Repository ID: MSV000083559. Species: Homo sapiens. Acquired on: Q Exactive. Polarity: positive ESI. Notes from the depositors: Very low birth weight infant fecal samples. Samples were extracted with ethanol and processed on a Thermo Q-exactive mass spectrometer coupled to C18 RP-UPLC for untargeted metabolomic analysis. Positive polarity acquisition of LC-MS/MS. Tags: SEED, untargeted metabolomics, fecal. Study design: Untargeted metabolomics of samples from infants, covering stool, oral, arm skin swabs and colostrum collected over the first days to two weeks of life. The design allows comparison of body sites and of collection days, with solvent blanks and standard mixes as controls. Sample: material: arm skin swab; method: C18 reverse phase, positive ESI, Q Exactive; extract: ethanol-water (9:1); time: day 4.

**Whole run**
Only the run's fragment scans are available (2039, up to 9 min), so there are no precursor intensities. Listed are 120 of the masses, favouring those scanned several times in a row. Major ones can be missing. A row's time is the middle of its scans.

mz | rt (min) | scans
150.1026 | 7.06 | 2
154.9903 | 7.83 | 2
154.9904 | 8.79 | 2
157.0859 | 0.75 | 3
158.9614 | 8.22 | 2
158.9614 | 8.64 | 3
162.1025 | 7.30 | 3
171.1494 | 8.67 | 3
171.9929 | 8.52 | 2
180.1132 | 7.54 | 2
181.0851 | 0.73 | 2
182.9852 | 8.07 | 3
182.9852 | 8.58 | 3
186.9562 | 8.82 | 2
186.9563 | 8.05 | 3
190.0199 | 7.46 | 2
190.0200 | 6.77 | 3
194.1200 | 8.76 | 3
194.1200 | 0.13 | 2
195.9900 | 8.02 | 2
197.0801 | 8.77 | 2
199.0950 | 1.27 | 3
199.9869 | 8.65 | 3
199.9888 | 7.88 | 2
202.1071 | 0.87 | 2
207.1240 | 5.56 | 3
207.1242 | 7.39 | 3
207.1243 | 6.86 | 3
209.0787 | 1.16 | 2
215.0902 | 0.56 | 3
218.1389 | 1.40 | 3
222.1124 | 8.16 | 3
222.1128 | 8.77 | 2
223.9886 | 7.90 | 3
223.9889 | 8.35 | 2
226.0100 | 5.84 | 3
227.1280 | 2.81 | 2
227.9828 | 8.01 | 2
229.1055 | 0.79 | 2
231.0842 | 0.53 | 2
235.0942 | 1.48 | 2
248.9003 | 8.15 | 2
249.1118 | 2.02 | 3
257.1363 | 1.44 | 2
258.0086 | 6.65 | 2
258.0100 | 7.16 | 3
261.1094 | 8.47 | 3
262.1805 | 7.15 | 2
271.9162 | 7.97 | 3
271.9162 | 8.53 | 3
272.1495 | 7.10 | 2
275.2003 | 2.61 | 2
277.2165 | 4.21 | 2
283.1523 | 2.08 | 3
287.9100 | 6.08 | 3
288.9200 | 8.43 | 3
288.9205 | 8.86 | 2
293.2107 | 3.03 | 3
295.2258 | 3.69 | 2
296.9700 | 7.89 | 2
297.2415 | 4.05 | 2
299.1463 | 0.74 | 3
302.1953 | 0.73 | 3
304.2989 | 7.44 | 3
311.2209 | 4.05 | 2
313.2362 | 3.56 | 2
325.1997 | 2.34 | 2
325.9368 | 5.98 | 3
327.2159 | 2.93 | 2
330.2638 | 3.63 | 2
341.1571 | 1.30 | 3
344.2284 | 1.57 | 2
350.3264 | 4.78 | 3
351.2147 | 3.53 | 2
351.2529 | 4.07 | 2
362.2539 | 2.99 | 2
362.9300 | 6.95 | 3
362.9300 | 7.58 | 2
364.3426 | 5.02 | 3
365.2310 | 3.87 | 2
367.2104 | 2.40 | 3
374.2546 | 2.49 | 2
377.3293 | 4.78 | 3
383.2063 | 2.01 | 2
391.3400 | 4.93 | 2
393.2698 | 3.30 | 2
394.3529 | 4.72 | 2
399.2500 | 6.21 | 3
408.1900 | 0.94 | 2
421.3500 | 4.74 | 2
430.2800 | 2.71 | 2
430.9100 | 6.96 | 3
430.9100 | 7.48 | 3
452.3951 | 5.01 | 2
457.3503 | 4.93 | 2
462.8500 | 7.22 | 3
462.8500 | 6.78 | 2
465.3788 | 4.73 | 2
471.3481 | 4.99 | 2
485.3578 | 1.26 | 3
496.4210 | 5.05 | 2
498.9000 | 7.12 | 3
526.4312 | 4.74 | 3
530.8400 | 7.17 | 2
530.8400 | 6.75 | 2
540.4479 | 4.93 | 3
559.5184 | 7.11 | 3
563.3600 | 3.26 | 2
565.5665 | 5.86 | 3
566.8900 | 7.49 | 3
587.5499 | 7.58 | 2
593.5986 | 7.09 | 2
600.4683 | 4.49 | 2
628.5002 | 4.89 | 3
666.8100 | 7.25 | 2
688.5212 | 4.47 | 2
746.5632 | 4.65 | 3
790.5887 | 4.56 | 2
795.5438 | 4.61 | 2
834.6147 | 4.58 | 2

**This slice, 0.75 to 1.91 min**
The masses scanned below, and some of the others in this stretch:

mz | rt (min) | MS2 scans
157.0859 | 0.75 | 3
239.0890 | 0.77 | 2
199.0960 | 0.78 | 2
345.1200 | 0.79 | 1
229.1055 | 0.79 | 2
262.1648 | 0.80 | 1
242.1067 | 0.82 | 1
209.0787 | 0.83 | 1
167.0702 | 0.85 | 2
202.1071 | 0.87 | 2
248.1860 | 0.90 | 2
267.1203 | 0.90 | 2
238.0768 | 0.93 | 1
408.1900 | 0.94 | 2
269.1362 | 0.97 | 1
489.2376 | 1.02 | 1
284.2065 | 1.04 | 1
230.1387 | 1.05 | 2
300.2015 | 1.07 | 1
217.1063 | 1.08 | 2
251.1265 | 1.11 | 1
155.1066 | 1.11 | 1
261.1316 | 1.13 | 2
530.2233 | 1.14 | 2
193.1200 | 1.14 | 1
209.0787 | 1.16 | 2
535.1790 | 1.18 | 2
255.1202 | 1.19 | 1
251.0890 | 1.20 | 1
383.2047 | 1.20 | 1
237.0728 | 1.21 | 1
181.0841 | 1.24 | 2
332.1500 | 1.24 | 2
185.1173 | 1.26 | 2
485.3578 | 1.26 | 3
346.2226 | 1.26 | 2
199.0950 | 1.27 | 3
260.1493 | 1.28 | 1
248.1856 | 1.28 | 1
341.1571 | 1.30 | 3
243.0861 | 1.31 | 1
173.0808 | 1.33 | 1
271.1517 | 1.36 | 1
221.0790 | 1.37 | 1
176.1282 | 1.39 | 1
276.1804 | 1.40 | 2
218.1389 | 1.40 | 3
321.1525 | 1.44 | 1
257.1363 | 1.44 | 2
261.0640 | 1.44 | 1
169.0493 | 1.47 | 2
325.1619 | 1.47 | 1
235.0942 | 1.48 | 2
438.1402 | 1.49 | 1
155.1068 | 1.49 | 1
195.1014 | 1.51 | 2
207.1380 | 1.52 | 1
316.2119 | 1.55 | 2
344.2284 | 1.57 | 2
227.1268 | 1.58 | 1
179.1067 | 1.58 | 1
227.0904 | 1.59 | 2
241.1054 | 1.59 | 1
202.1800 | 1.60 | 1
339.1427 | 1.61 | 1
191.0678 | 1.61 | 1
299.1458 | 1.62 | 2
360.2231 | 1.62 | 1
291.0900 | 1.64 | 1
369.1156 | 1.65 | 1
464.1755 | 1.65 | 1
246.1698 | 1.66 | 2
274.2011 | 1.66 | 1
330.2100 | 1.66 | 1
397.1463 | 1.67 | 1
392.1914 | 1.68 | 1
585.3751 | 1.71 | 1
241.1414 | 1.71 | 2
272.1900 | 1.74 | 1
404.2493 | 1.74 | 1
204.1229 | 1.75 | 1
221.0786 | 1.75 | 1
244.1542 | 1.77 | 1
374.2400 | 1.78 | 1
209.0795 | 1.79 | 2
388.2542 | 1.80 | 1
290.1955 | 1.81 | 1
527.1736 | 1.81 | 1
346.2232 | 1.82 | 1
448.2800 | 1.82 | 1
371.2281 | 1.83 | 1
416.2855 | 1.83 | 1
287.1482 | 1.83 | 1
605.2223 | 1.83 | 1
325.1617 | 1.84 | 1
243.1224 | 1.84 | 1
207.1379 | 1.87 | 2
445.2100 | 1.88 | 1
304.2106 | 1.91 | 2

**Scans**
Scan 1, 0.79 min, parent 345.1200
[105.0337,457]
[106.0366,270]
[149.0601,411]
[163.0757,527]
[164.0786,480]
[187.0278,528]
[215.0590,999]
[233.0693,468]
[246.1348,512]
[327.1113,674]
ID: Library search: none. Tentative formulas, best first: C14H22N2O6P+ 0.62. If right, neutral C14H21N2O6P, [M+H]+. If C14H22N2O6P+: assigned product ions: 327.1113 C14H20N2O5P+, 233.0693 C8H14N2O4P+, 215.0590 C8H12N2O3P+, 187.0278 C6H8N2O3P+, 163.0757 C10H11O2+, 149.0601 C9H9O2+, 105.0337 C7H5O+.

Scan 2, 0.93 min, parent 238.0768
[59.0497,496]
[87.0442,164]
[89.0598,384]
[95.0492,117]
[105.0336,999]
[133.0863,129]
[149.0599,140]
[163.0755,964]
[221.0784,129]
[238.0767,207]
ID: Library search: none. No confident formula. Low-mass fragments fit 59.0497 C3H7O+.

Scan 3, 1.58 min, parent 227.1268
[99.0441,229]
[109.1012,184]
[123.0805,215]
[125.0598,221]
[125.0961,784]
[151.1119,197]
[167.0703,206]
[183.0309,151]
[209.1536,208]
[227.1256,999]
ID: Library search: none. Tentative formulas, best first: C12H19O4+ 0.79. If C12H19O4+: fragments: 167.0703 C9H11O3+, 151.1119 C10H15O+, 125.0961 C8H13O+, 125.0598 C7H9O2+, 109.1012 C8H13+, 99.0441 C5H7O2+.

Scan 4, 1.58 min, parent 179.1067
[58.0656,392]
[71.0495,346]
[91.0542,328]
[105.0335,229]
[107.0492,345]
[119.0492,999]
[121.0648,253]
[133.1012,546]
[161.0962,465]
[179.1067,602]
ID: Likely formula C11H14O2 ([M+H]+, ion C11H15O2+). Estimated probability 0.79.
Fragment ions:
179.1067 C11H15O2+ precursor
161.0962 C11H13O+ loss of H2O
133.1012 C10H13+ loss of CH2O2
121.0648 C8H9O+ loss of C3H6O
119.0492 C8H7O+ loss of C3H8O
107.0492 C7H7O+ loss of C4H8O
105.0335 C7H5O+ loss of C4H10O
91.0542 C7H7+ loss of C4H8O2
71.0495 C4H7O+ loss of C7H8O

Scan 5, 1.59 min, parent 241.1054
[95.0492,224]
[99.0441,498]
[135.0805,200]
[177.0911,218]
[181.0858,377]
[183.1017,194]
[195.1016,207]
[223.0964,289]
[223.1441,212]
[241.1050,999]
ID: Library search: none. No confident formula. Low-mass fragments fit 135.0805 C9H11O+, 99.0441 C5H7O2+, 95.0492 C6H7O+.

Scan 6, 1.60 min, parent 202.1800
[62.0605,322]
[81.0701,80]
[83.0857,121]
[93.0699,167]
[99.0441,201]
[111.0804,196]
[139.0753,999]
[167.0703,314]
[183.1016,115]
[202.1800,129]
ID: Tentative composition C11H24NO2+. Some main peaks are unassigned, so the spectrum may be mixed.

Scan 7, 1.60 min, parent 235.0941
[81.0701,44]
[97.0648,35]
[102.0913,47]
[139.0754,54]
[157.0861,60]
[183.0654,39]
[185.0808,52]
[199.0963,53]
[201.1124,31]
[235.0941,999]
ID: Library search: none. No confident formula. Low-mass fragments fit 157.0861 C8H13O3+, 81.0701 C6H9+.

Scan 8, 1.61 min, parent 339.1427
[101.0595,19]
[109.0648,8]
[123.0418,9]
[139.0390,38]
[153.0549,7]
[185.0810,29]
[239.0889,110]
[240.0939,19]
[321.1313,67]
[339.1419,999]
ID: Tentative composition C15H24NaO7+. Estimated probability 0.59.
Fragment ions:
339.1419 C15H24NaO7+ precursor
321.1313 C15H22NaO6+ loss of H2O
239.0889 C10H16NaO5+ loss of C5H8O2
185.0810 C9H13O4+ loss of C6H11NaO3
153.0549 C8H9O3+ loss of C7H15NaO4
139.0390 C7H7O3+
123.0418 C5H8NaO2+
109.0648 C7H9O+
101.0595 C5H9O2+

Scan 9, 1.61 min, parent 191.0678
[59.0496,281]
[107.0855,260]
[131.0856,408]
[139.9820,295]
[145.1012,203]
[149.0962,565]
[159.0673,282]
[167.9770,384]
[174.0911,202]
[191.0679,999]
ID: The ion is C9H12NaO3+. This ion alone may not settle the call. Some main peaks are unassigned, so the spectrum may be mixed.

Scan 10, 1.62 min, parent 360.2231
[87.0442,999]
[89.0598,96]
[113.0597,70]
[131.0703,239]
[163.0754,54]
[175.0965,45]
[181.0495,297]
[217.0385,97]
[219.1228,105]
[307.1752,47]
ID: Tentative composition C14H34NO9+. Estimated probability 0.58.
Fragment ions:
307.1752 C14H27O7+ loss of 2 H2O + NH3
181.0495 C9H9O4+
175.0965 C8H15O4+
163.0754 C10H11O2+
131.0703 C6H11O3+
113.0597 C6H9O2+
89.0598 C4H9O2+
87.0442 C4H7O2+

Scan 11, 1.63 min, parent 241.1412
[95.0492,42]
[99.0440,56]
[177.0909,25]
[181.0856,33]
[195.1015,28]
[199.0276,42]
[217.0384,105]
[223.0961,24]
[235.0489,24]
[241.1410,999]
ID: The ion is C11H22NaO4+. This ion alone may not settle the call.

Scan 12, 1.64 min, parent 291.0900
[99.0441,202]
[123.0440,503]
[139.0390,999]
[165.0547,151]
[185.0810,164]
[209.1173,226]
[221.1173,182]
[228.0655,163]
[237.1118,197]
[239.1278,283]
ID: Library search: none. Tentative formulas, best first: C12H19O6S+ 0.34. Low-mass fragments fit 99.0441 C5H7O2+.

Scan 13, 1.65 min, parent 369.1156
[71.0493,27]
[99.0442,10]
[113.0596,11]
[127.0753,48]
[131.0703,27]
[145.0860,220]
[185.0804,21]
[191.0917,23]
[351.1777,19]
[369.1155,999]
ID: Likely formula C15H22O9 ([M+Na]+, ion C15H22NaO9+). This scan alone may not settle the call. Estimated probability 0.72.
Fragment ions:
369.1155 C15H22NaO9+ precursor
191.0917 C8H15O5+ loss of C7H7NaO4
185.0804 C9H13O4+ loss of C6H9NaO5
145.0860 C7H13O3+
131.0703 C6H11O3+
127.0753 C7H11O2+
113.0596 C6H9O2+
99.0442 C5H7O2+
71.0493 C4H7O+

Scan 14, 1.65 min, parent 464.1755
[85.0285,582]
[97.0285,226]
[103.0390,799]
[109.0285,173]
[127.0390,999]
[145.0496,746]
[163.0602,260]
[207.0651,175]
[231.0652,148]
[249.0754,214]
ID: [M+NH4]+ of C19H26O12; a weak lead is COc1cc(OC2OC(COC(=O)CC(C)(O)CC(=O)O)C(O)C(O)C2O)ccc1O or something close to it. Estimated probability 0.51.
Fragment ions:
249.0754 C13H13O5+
231.0652 C13H11O4+
207.0651 C11H11O4+
163.0602 C6H11O5+
145.0496 C6H9O4+
127.0390 C6H7O3+
109.0285 C6H5O2+
103.0390 C4H7O3+
97.0285 C5H5O2+
85.0285 C4H5O2+
Chance of each structure for C19H26O12 [M+NH4]+:
COc1cc(OC2OC(COC(=O)CC(C)(O)CC(=O)O)C(O)C(O)C2O)ccc1O (0.28)
other (0.72)

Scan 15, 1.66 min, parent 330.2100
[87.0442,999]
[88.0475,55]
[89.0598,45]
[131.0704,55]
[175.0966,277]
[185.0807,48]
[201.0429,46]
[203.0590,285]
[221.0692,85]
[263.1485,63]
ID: Tentative composition C13H32NO8+. This ion alone may not settle the call. Estimated probability 0.65.
Fragment ions:
263.1485 C12H23O6+
175.0966 C8H15O4+
131.0704 C6H11O3+
89.0598 C4H9O2+
87.0442 C4H7O2+

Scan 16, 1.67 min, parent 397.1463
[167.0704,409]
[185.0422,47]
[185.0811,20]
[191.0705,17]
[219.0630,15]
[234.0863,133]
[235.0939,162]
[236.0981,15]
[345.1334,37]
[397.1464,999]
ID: [M+Na]+ of C17H26O9; a weak lead is Dihydrosyringin, COc1cc(CCCO)cc(OC)c1OC1OC(CO)C(O)C(O)C1O or something close to it. Estimated probability 0.51.
Fragment ions:
397.1464 C17H26NaO9+ precursor
235.0939 C11H16NaO4+ loss of C6H10O5
234.0863 C11H15NaO4+•
191.0705 C11H11O3+
185.0811 C9H13O4+
185.0422 C6H10NaO5+
167.0704 C9H11O3+
Chance of each structure for C17H26O9 [M+Na]+:
Dihydrosyringin, COc1cc(CCCO)cc(OC)c1OC1OC(CO)C(O)C(O)C1O (0.41)
other (0.59)

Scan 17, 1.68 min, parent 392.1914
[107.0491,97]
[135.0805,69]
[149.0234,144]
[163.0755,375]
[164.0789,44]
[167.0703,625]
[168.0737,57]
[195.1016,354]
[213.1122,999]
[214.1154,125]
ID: Elutes with scan 16, and the two masses fit one molecule, C17H26O9, as [M+Na]+ there and [M+NH4]+ here. [M+NH4]+ of C17H26O9; a weak lead is Dihydrosyringin, COc1cc(CCCO)cc(OC)c1OC1OC(CO)C(O)C(O)C1O or something close to it. Estimated probability 0.62. Class: Organooxygen compounds.
Fragment ions:
213.1122 C11H17O4+ loss of C6H13NO5
195.1016 C11H15O3+ loss of C6H15NO6
167.0703 C9H11O3+
163.0755 C10H11O2+
149.0234 C8H5O3+
135.0805 C9H11O+
107.0491 C7H7O+

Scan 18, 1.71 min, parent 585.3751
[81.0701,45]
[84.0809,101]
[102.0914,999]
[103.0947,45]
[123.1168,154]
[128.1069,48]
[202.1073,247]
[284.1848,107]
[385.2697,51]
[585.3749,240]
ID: Tentative composition C30H53N2O9+. Estimated probability 0.69.
Fragment ions:
585.3749 C30H53N2O9+ precursor
385.2697 C20H37N2O5+
284.1848 C15H26NO4+
202.1073 C9H16NO4+
128.1069 C7H14NO+
123.1168 C9H15+
102.0914 C5H12NO+
84.0809 C5H10N+
81.0701 C6H9+
Chance of each structure for C30H52N2O9 [M+H]+:
CC1(C)CC(OC(=O)CCC(=O)OC2CC(C)(C)N(CCOC(=O)CCC(=O)O)C(C)(C)C2)CC(C)(C)N1CCO (in silico) (0.10)
other (0.90)

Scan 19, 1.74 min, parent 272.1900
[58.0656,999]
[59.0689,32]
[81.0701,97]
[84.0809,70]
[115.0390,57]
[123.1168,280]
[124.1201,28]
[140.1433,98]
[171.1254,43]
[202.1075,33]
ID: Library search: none. No confident formula. Low-mass fragments fit 140.1433 C9H18N+, 123.1168 C9H15+, 84.0809 C5H10N+, 81.0701 C6H9+, 58.0656 C3H8N+.

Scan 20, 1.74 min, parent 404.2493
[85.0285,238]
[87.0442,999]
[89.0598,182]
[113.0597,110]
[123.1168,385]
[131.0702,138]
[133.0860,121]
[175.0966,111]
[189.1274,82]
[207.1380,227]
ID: Tentative composition C16H38NO10+. This ion alone may not settle the call. Estimated probability 0.82.
Fragment ions:
207.1380 C13H19O2+
189.1274 C13H17O+
175.0966 C8H15O4+
133.0860 C6H13O3+
131.0702 C6H11O3+
123.1168 C9H15+
113.0597 C6H9O2+
89.0598 C4H9O2+
87.0442 C4H7O2+
85.0285 C4H5O2+

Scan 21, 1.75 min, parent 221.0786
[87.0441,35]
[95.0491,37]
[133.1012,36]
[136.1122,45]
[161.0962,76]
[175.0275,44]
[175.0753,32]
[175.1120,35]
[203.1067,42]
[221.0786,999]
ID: Tentative composition C10H14NaO4+. Estimated probability 0.61.
Fragment ions:
221.0786 C10H14NaO4+ precursor
95.0491 C6H7O+ loss of C4H7NaO3
87.0441 C4H7O2+ loss of C6H7NaO2

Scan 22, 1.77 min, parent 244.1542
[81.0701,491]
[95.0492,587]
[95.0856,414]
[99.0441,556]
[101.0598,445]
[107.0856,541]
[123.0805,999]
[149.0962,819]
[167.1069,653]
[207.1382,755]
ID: Likely formula C12H18O4 ([M+NH4]+, ion C12H22NO4+). Estimated probability 0.81.
Fragment ions:
167.1069 C10H15O2+ loss of C2H7NO2
149.0962 C10H13O+
107.0856 C8H11+ loss of C4H11NO4
101.0598 C5H9O2+ loss of C7H13NO2
99.0441 C5H7O2+ loss of C7H15NO2
95.0856 C7H11+ loss of C5H11NO4
95.0492 C6H7O+ loss of C6H15NO3
81.0701 C6H9+ loss of C6H13NO4

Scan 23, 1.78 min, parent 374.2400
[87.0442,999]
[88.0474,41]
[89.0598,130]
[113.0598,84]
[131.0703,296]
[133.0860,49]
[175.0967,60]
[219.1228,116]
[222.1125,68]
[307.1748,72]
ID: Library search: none. No confident formula. Low-mass fragments fit 131.0703 C6H11O3+, 113.0598 C6H9O2+, 89.0598 C4H9O2+, 87.0442 C4H7O2+.

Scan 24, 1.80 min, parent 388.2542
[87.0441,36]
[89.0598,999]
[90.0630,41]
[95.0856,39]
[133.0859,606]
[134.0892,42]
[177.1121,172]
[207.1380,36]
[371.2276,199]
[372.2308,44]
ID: [M+NH4]+ of C16H34O9, probably Octaethylene glycol, OCCOCCOCCOCCOCCOCCOCCOCCO. Estimated probability 0.89.
Fragment ions:
371.2276 C16H35O9+ loss of NH3
177.1121 C8H17O4+ (piece *CCOCCOCCOCCO)
133.0859 C6H13O3+ (piece *CCOCCOCCO)
89.0598 C4H9O2+ (piece *CCOCCO)
Chance of each structure for C16H34O9 [M+NH4]+:
Octaethylene glycol, OCCOCCOCCOCCOCCOCCOCCOCCO (0.89)
other (0.11)

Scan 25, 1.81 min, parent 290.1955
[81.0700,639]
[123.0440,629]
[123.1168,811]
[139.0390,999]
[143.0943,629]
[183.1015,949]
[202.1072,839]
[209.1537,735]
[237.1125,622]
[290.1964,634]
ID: Tentative composition C14H28NO5+. This scan alone may not settle the call. Estimated probability 0.72.
Fragment ions:
290.1964 C14H28NO5+ precursor
209.1537 C13H21O2+
202.1072 C9H16NO4+ loss of C5H12O
139.0390 C7H7O3+
123.1168 C9H15+ loss of C5H13NO5
123.0440 C7H7O2+
81.0700 C6H9+

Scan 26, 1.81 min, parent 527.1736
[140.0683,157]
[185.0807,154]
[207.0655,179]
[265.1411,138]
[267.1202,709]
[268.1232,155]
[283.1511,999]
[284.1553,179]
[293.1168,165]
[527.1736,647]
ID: Tentative composition C22H32NaO13+. Estimated probability 0.67.
Fragment ions:
527.1736 C22H32NaO13+ precursor
293.1168 C19H17O3+
283.1511 C13H24NaO5+
267.1202 C12H20NaO5+
265.1411 C13H22NaO4+
207.0655 C11H11O4+
185.0807 C9H13O4+

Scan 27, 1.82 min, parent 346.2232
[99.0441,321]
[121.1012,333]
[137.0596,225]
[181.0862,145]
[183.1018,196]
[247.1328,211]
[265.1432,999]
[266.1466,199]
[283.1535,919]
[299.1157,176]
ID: Tentative composition C17H32NO6+. Estimated probability 0.59.
Fragment ions:
283.1535 C15H23O5+
265.1432 C15H21O4+
247.1328 C15H19O3+
183.1018 C10H15O3+ loss of C7H17NO3
181.0862 C10H13O3+
137.0596 C8H9O2+
99.0441 C5H7O2+

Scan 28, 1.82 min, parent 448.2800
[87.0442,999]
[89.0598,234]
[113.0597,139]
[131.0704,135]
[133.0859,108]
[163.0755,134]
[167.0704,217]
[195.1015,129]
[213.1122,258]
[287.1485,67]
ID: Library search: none. Tentative formulas, best first: C24H38N3O5+ 0.38; C22H43NO6P+ 0.08. Low-mass fragments fit 131.0704 C6H11O3+, 89.0598 C4H9O2+, 87.0442 C4H7O2+. Commonly read as 89.0598 (polyethylene glycol unit), though other structures fit.

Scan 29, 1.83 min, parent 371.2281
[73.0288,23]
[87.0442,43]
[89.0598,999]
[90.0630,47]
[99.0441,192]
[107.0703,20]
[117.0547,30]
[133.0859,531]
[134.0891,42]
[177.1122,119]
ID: Elutes with scan 24, and together they fit one molecule, C16H34O9, as [M+NH4]+ there and [M+H]+ here. Octaethylene glycol, OCCOCCOCCOCCOCCOCCOCCOCCO; C16H34O9, [M+H]+. No standard was run. Estimated probability 0.91.
Fragment ions:
177.1122 C8H17O4+ (piece *CCOCCOCCOCCO)
133.0859 C6H13O3+ (piece *CCOCCOCCO)
99.0441 C5H7O2+
89.0598 C4H9O2+ (piece *CCOCCO)
87.0442 C4H7O2+
Chance of each structure for C16H34O9 [M+H]+:
Octaethylene glycol, OCCOCCOCCOCCOCCOCCOCCOCCO (0.91)
other (0.09)

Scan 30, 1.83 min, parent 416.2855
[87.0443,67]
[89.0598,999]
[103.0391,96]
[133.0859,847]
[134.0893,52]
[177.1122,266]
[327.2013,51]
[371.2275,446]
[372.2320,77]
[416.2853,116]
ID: Likely formula C18H38O9 ([M+NH4]+, ion C18H42NO9+). Estimated probability 0.84.
Fragment ions:
416.2853 C18H42NO9+ precursor
371.2275 C16H35O9+ loss of C2H7N
327.2013 C14H31O8+ loss of C4H11NO
177.1122 C8H17O4+
133.0859 C6H13O3+
103.0391 C4H7O3+
89.0598 C4H9O2+
87.0443 C4H7O2+
Chance of each structure for C18H38O9 [M+NH4]+:
3,6,9,12,15,18,21,24-octaoxahexacosan-1-ol, CCOCCOCCOCCOCCOCCOCCOCCOCCO (0.41)
other (0.59)

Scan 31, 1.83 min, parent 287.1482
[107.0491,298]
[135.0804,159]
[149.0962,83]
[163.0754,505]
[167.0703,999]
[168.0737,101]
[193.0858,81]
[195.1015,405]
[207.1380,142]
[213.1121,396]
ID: Likely formula C14H22O6 ([M+H]+, ion C14H23O6+). Estimated probability 0.86.
Fragment ions:
213.1121 C11H17O4+ loss of C3H6O2
207.1380 C13H19O2+ loss of CH4O4
195.1015 C11H15O3+ loss of C3H8O3
193.0858 C11H13O3+
167.0703 C9H11O3+ loss of C5H12O3
149.0962 C10H13O+ loss of C4H10O5
135.0804 C9H11O+ loss of C5H12O5
107.0491 C7H7O+ loss of C7H16O5
Chance of each structure for C14H22O6 [M+H]+:
COc1cc(CCCO)cc(OC)c1OC(CO)CO (0.14)
other (0.86)

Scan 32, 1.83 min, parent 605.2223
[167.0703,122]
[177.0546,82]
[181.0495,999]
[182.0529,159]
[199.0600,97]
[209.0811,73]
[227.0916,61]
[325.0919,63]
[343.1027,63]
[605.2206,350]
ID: Likely formula C28H38O13 ([M+Na]+, ion C28H38NaO13+). This scan alone may not settle the call. Estimated probability 0.78.
Fragment ions:
605.2206 C28H38NaO13+ precursor
343.1027 C15H19O9+
325.0919 C15H17O8+
227.0916 C11H15O5+
209.0811 C11H13O4+
199.0600 C9H11O5+
181.0495 C9H9O4+
177.0546 C10H9O3+
167.0703 C9H11O3+
Chance of each structure for C28H38O13 [M+Na]+:
Lyoniresinol 9'-glucoside, COc1cc(C2c3c(cc(OC)c(O)c3OC)CC(CO)C2COC2OC(CO)C(O)C(O)C2O)cc(OC)c1O (0.17)
COc1cc(CC2COC(c3cc(OC)c(O)c(OC)c3)C2COC2OC(CO)C(O)C(O)C2O)cc(OC)c1O (0.07)
Lyoniresinol 9-glucoside, COc1cc(C2c3c(cc(OC)c(O)c3OC)CC(COC3OC(CO)C(O)C(O)C3O)C2CO)cc(OC)c1O (0.03)
other (0.73)

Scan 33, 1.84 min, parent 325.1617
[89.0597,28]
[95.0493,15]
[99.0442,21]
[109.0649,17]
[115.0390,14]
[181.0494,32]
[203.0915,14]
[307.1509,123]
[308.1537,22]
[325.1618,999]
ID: Tentative composition C15H26NaO6+. Estimated probability 0.80.
Fragment ions:
325.1618 C15H26NaO6+ precursor
307.1509 C15H24NaO5+ loss of H2O
203.0915 C9H15O5+ loss of C6H11NaO
115.0390 C5H7O3+
109.0649 C7H9O+
99.0442 C5H7O2+
95.0493 C6H7O+
89.0597 C4H9O2+

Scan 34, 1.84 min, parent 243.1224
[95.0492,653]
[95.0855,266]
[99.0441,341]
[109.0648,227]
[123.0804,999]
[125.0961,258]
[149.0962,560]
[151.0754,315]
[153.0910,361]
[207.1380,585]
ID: Likely formula C12H18O5 ([M+H]+, ion C12H19O5+). Estimated probability 0.87.
Fragment ions:
153.0910 C9H13O2+ loss of C3H6O3
151.0754 C9H11O2+ loss of C3H8O3
149.0962 C10H13O+ loss of C2H6O4
125.0961 C8H13O+ loss of C4H6O4
109.0648 C7H9O+ loss of C5H10O4
99.0441 C5H7O2+ loss of C7H12O3
95.0855 C7H11+ loss of C5H8O5
95.0492 C6H7O+ loss of C6H12O4

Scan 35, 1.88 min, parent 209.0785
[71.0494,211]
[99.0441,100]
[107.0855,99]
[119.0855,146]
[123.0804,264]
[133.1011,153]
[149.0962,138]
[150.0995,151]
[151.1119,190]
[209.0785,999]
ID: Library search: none. No confident formula. Low-mass fragments fit 107.0855 C8H11+, 99.0441 C5H7O2+, 71.0494 C4H7O+.

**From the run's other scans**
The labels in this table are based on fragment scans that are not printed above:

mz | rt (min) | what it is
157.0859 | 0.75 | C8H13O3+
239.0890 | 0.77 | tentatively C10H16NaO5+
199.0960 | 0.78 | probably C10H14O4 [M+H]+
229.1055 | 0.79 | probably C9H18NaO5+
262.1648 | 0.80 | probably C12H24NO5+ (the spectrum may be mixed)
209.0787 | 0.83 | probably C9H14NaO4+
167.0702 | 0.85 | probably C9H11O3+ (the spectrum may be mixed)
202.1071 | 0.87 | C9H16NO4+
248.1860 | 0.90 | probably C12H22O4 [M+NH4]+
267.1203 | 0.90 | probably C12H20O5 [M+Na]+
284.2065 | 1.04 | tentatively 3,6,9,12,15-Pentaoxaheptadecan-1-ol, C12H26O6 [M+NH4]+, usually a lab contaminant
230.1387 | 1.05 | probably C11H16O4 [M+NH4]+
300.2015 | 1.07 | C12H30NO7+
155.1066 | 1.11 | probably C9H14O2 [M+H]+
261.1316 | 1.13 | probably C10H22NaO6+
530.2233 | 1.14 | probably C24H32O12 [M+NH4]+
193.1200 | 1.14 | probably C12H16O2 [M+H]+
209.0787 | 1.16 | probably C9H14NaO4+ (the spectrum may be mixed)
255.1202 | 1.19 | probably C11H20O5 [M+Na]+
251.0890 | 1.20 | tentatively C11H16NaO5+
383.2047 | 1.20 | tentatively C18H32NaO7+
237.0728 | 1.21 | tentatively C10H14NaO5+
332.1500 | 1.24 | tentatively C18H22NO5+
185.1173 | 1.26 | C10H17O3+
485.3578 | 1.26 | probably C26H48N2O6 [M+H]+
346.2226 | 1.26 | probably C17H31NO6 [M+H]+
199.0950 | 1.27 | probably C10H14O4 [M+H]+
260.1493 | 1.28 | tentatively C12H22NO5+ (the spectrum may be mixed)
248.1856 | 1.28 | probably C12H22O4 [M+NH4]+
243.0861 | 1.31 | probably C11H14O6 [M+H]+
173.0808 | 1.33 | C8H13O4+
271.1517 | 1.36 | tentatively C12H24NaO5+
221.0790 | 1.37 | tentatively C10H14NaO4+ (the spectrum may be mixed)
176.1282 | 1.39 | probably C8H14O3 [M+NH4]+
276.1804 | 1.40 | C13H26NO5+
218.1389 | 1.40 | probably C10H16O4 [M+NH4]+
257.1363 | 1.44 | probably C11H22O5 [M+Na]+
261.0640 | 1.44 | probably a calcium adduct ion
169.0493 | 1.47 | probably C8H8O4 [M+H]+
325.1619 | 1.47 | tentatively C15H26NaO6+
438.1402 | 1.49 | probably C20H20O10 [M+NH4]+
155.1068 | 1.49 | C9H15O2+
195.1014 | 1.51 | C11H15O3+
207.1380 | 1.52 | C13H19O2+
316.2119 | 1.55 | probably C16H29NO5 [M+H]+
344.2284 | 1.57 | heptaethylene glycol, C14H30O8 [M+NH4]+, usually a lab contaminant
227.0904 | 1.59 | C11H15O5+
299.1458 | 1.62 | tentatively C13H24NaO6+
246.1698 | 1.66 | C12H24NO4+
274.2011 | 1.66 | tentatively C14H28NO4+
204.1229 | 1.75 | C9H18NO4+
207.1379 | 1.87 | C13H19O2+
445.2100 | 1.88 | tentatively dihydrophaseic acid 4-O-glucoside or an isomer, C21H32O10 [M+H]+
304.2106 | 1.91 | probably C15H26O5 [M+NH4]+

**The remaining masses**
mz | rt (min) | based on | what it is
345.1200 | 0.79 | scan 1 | not assigned
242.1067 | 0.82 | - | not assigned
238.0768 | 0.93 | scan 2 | not assigned
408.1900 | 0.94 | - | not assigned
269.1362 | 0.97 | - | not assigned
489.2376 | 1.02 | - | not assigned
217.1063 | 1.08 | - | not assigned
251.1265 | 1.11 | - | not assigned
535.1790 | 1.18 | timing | probably [M+Na]+ of the molecule that gives 530.2233 (C24H32O12)
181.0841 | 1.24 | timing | probably [M+H-H2O]+ of the molecule that gives 199.0950 (C10H14O4)
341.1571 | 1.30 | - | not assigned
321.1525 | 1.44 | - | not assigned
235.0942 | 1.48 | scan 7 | not assigned
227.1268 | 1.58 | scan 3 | not assigned
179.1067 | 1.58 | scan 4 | probably C11H14O2 [M+H]+
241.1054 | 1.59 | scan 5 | not assigned
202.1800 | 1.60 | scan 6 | tentatively C11H24NO2+ (the spectrum may be mixed)
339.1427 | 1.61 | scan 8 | tentatively C15H24NaO7+
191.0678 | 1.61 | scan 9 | probably C9H12NaO3+ (the spectrum may be mixed)
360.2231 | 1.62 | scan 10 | tentatively C14H34NO9+
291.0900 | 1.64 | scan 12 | not assigned
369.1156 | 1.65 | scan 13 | probably C15H22O9 [M+Na]+
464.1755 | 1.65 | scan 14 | tentatively COc1cc(OC2OC(COC(=O)CC(C)(O)CC(=O)O)C(O)C(O)C2O)ccc1O or an isomer, C19H26O12 [M+NH4]+
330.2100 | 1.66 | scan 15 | tentatively C13H32NO8+
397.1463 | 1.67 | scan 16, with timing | probably [M+Na]+ of the molecule that gives 392.1914 (tentatively Dihydrosyringin or an isomer)
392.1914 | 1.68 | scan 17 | tentatively Dihydrosyringin or an isomer, C17H26O9 [M+NH4]+
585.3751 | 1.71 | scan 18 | tentatively C30H53N2O9+
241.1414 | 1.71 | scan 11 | probably C11H22NaO4+
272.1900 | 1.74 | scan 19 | not assigned
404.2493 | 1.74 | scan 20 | tentatively C16H38NO10+
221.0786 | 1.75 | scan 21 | tentatively C10H14NaO4+
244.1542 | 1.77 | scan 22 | probably C12H18O4 [M+NH4]+
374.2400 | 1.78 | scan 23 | not assigned
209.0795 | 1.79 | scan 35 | not assigned
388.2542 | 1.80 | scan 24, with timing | probably [M+NH4]+ of the molecule that gives 371.2281 (Octaethylene glycol), usually a lab contaminant
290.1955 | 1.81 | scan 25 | tentatively C14H28NO5+
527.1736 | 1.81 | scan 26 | tentatively C22H32NaO13+
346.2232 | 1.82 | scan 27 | tentatively C17H32NO6+
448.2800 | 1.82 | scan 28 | not assigned
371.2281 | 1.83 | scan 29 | Octaethylene glycol, C16H34O9 [M+H]+, usually a lab contaminant
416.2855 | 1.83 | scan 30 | probably C18H38O9 [M+NH4]+, in a PEG-type series, so probably a contaminant
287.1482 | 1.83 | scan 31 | probably C14H22O6 [M+H]+
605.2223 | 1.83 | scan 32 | probably C28H38O13 [M+Na]+
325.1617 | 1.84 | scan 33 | tentatively C15H26NaO6+
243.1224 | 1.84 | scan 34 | probably C12H18O5 [M+H]+

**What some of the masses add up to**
- At 1.14 min, 2 masses probably come from one molecule, C24H32O12: 530.2233 [M+NH4]+ and 535.1790 [M+Na]+.
- At 1.27 min, 2 masses probably come from one molecule, C10H14O4: 199.0950 [M+H]+ and 181.0841 [M+H-H2O]+.
- At 1.68 min, 2 masses probably come from one molecule, tentatively Dihydrosyringin or an isomer (C17H26O9): 392.1914 [M+NH4]+ and 397.1463 [M+Na]+.
- At 1.83 min, 2 masses probably come from one molecule, Octaethylene glycol (C16H34O9), usually a lab contaminant: 371.2281 [M+H]+ and 388.2542 [M+NH4]+.